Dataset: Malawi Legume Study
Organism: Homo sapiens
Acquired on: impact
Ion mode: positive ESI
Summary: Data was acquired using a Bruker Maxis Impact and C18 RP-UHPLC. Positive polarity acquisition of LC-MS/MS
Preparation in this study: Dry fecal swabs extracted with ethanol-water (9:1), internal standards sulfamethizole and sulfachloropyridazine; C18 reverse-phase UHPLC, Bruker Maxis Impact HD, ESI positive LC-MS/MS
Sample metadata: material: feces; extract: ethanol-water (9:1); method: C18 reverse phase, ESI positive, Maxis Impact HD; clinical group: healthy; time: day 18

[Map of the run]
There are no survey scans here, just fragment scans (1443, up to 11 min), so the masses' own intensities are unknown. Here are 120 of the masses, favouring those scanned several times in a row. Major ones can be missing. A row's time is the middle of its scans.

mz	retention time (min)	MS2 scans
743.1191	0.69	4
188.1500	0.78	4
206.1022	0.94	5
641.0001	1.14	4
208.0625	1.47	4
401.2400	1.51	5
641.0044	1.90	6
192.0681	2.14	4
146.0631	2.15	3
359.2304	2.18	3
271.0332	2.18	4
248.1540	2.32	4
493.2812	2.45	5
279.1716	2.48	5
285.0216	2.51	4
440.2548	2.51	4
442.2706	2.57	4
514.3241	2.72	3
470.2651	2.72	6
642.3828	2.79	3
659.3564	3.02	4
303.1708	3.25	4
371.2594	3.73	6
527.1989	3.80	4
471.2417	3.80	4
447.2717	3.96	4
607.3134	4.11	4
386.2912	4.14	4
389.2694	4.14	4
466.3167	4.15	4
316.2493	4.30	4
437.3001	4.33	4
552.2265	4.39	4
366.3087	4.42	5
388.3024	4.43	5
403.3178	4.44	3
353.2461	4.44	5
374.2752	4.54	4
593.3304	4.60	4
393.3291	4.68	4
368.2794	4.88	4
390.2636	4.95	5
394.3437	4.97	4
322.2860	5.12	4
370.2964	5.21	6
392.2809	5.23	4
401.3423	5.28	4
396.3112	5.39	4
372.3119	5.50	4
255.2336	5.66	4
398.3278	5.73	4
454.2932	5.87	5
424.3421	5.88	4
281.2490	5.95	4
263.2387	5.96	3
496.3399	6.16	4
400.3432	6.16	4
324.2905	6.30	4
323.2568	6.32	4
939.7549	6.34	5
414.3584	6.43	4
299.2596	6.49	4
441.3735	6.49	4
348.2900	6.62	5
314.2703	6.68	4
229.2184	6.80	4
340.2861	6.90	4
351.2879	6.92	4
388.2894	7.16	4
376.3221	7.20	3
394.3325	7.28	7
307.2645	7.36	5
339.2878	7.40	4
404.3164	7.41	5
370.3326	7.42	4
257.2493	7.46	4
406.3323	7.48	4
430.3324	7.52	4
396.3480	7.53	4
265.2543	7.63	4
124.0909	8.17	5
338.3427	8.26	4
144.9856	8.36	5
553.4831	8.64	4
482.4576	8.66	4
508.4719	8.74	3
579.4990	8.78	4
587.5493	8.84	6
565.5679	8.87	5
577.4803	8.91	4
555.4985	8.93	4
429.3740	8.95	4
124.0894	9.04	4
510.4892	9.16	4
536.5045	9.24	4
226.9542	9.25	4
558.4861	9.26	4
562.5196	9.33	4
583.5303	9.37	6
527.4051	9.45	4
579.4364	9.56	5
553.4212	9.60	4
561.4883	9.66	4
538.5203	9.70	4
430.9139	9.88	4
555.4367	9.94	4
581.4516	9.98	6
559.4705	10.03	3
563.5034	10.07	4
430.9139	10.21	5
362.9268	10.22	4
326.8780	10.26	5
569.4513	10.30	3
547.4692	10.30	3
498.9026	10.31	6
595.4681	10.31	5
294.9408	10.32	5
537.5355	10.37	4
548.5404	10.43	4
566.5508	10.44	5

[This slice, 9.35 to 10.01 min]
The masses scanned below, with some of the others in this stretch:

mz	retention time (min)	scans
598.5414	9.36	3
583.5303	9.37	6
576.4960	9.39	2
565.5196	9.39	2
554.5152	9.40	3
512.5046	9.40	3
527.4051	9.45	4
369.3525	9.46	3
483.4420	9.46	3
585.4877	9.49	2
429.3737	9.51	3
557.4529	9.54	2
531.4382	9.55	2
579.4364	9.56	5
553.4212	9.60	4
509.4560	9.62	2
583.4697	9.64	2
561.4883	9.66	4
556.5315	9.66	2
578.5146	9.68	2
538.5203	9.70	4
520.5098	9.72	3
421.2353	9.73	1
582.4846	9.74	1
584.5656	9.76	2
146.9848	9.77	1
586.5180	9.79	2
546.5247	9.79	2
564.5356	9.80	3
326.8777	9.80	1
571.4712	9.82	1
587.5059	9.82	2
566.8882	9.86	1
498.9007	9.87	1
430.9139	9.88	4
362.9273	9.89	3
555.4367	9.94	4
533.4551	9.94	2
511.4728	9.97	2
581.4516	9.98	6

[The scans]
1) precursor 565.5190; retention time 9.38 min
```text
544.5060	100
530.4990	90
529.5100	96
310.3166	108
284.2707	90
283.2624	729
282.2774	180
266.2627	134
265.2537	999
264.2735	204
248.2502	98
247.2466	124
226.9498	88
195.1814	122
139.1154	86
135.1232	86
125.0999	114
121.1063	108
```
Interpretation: The ion is C36H69O4+. Estimated probability 0.98.
Annotated peaks:
  265.2537 = C18H33O+
  283.2624 = C18H35O2+

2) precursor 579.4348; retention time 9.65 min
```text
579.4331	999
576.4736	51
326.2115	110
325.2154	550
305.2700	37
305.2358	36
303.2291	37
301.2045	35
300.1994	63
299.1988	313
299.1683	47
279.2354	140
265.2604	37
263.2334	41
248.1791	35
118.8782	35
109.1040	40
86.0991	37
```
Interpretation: Likely formula C36H60O4 ([M+Na]+, ion C36H60NaO4+). A better scan would help confirm this. Estimated probability 0.70.
Annotated peaks:
  263.2334 = C16H32NaO+
  303.2291 = C18H32NaO2+
  305.2700 = C17H37O4+
  579.4331 = C36H60NaO4+ precursor
Chance of each structure for C36H60O4 [M+Na]+:
  CCC=CCC=CCC=CCC=CCC=CCCCC(=O)OC(CCCCCCCCCCCCC)CC(=O)O: 0.09
  CCC=CCC=CCC=CCC=CCC=CCCCC(=O)OC(CCCCCCCC)CCCCCCC(=O)O: 0.07
  CCC=CCC=CCC=CCC=CCC=CCCCC(=O)OC(CCCCCCC)CCCCCCCC(=O)O: 0.06
  CCC=CCC=CCC=CCC=CCC=CCCCC(=O)OC(CCCCCC)CCCCCCCCC(=O)O: 0.05
  CCC=CCC=CCC=CCC=CCC=CCCCC(=O)OC(CCCCCCCCC)CCCCCC(=O)O: 0.04
  other: 0.69

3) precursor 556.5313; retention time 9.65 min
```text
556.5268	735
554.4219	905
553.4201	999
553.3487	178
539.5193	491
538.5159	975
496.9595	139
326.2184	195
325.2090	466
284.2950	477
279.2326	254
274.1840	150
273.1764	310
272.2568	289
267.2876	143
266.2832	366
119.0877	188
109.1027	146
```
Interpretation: Tentative composition C34H70NO4+. Much of the strong signal is not assigned to this ion.

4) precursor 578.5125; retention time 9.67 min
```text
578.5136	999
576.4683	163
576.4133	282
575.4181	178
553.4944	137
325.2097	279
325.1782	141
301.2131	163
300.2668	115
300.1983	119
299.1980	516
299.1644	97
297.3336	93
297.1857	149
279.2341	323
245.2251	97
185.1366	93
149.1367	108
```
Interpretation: The ion is C34H69NNaO4+. This ion alone may not settle the call.

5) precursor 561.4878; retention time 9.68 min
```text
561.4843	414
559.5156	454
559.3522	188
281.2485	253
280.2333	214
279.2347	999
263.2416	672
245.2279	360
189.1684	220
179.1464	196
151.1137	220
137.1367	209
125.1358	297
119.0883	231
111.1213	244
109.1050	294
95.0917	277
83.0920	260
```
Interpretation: The ion is C34H66NaO4+. This ion alone may not settle the call. Much of the strong signal is not assigned to this ion.

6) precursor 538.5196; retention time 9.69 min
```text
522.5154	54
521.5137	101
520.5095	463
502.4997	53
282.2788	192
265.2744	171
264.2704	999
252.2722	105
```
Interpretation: Cer 18:1;O2/16:0, C34H67NO3, [M+H]+; ceramide by its class-specific fragments.
Annotated peaks:
  264.2704 = C18H34N+
  282.2788 = C18H36NO+
  502.4997 = C34H64NO+ (loss of 2 H2O)
  520.5095 = C34H66NO2+ (loss of H2O)

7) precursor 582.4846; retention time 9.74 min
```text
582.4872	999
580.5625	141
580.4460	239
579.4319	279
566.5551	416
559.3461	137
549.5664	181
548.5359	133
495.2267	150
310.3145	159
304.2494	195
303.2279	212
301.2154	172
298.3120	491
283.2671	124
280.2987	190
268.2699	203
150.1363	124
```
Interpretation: Appears at about the same time as scan 6, and together they fit one molecule, C34H67NO3, as [M+H]+ there and [M+2Na-H]+ here. From this scan alone: Tentative composition C36H65NNaO3+. This ion alone may not settle the call. Much of the strong signal is not assigned to this ion.

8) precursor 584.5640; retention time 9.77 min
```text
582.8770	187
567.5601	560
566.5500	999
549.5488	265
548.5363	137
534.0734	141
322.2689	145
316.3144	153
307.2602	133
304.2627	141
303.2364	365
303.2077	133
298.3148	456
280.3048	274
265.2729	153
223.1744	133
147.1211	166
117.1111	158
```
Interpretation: Tentative composition C36H74NO4+.

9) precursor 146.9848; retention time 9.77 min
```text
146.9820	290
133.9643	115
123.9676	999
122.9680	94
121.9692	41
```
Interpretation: Likely inorganic or metal-containing ion. A better scan would help confirm this. Estimated probability 0.60.

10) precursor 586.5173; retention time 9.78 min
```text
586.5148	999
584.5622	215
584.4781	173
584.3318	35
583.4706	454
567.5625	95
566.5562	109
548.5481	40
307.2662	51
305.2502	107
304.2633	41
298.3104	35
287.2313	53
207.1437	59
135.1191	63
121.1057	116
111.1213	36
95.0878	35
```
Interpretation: The ion is C36H69NNaO3+. This ion alone may not settle the call.

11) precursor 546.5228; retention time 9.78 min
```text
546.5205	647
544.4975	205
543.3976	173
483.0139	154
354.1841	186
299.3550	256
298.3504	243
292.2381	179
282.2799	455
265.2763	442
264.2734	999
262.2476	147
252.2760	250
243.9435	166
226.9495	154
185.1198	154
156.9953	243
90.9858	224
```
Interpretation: Tentative composition C36H68NO2+. Much of the strong signal is not assigned to this ion.

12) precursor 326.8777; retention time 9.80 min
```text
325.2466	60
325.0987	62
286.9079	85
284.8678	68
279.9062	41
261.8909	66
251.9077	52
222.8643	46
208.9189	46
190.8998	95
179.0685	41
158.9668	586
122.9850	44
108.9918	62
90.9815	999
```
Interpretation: Likely salt cluster ion: C2H4O4Cl2F3Na3K+. A better scan would help confirm this. Estimated probability 0.95.

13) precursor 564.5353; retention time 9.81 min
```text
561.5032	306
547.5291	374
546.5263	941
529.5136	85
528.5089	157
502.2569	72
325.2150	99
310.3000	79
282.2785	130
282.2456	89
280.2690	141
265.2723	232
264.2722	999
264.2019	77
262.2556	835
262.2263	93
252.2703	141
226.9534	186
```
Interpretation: The ion is C36H70NO3+. Much of the strong signal is not assigned to this ion.

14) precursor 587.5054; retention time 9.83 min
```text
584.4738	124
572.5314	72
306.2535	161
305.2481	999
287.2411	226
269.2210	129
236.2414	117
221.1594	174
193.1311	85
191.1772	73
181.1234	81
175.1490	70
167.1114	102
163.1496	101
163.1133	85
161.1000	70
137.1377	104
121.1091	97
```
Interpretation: The ion is C38H67O4+.

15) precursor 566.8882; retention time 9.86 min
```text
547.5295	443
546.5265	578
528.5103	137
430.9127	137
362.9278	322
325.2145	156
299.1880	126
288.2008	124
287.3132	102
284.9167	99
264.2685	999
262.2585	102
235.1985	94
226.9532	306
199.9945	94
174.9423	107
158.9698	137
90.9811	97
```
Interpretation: Likely salt cluster ion. A better scan would help confirm this. Estimated probability 0.77.

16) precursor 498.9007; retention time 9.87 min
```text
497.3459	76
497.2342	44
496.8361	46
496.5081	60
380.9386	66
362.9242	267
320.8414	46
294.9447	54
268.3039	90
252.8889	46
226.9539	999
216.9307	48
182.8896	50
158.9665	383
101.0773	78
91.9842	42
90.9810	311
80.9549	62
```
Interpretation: Likely salt cluster ion. Estimated probability 0.80.

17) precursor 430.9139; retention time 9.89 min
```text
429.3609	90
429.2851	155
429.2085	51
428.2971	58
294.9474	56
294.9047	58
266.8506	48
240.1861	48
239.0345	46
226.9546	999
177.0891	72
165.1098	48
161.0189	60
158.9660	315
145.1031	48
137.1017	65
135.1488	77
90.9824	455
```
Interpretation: Likely salt cluster ion. A better scan would help confirm this. Estimated probability 0.78.

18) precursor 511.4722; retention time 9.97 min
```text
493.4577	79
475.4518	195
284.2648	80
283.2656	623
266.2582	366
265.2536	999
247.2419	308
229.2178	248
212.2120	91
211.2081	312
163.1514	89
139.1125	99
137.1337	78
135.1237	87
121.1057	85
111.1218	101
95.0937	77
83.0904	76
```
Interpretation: The ion is C32H63O4+. Estimated probability 1.00.
Annotated peaks:
  137.1337 = C10H17+
  139.1125 = C9H15O+
  229.2178 = C14H29O2+
  247.2419 = C18H31+
  265.2536 = C18H33O+
  283.2656 = C18H35O2+
  475.4518 = C32H59O2+ (loss of 2 H2O)
  493.4577 = C32H61O3+ (loss of H2O)

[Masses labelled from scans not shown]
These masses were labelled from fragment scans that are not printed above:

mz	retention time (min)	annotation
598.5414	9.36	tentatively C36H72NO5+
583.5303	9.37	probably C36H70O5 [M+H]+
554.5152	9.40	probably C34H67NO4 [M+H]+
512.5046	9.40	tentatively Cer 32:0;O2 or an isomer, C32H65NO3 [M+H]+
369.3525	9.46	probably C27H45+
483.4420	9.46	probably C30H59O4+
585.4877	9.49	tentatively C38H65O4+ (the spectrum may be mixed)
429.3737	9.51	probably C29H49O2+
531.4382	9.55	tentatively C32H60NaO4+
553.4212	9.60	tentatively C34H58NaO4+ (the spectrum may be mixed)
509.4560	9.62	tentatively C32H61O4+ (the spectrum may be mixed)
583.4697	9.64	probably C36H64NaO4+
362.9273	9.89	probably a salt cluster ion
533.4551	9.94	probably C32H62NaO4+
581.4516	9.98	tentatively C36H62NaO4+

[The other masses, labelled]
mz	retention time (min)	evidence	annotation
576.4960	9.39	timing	probably [M+Na]+ of the molecule that gives 554.5152 (C34H67NO4)
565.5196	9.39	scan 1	C36H69O4+
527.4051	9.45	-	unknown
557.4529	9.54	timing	probably [M+H]+ of the molecule that gives 579.4364 (C36H60O4)
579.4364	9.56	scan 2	probably C36H60O4 [M+Na]+
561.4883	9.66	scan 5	probably C34H66NaO4+ (the spectrum may be mixed)
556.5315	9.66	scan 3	tentatively C34H70NO4+ (the spectrum may be mixed)
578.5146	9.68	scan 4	probably C34H69NNaO4+
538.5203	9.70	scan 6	Cer 18:1;O2/16:0, C34H67NO3 [M+H]+
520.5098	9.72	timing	probably [M+H-H2O]+ of the molecule that gives 538.5203 (Cer 18:1;O2/16:0)
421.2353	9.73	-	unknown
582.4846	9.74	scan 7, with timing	tentatively C36H65NNaO3+ (the spectrum may be mixed), though it may just be [M+2Na-H]+ of the molecule that gives 538.5203 (Cer 18:1;O2/16:0)
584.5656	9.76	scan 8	tentatively C36H74NO4+
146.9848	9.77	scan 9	probably an inorganic or metal-containing ion
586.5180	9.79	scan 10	probably C36H69NNaO3+
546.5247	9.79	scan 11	tentatively C36H68NO2+ (the spectrum may be mixed)
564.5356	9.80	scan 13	probably C36H70NO3+ (the spectrum may be mixed)
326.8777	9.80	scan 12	probably a salt cluster ion
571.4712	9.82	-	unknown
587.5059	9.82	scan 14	probably C38H67O4+
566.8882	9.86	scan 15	probably a salt cluster ion
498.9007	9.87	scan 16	probably a salt cluster ion
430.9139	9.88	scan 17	probably a salt cluster ion
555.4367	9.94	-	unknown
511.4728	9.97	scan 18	C32H63O4+

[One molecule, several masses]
- At 9.40 min, 2 masses probably come from one molecule, C34H67NO4: 554.5152 [M+H]+ and 576.4960 [M+Na]+.
- At 9.56 min, 2 masses probably come from one molecule, C36H60O4: 579.4364 [M+Na]+ and 557.4529 [M+H]+.
- At 9.70 min, 2 masses probably come from one molecule, Cer 18:1;O2/16:0 (C34H67NO3): 538.5203 [M+H]+ and 520.5098 [M+H-H2O]+.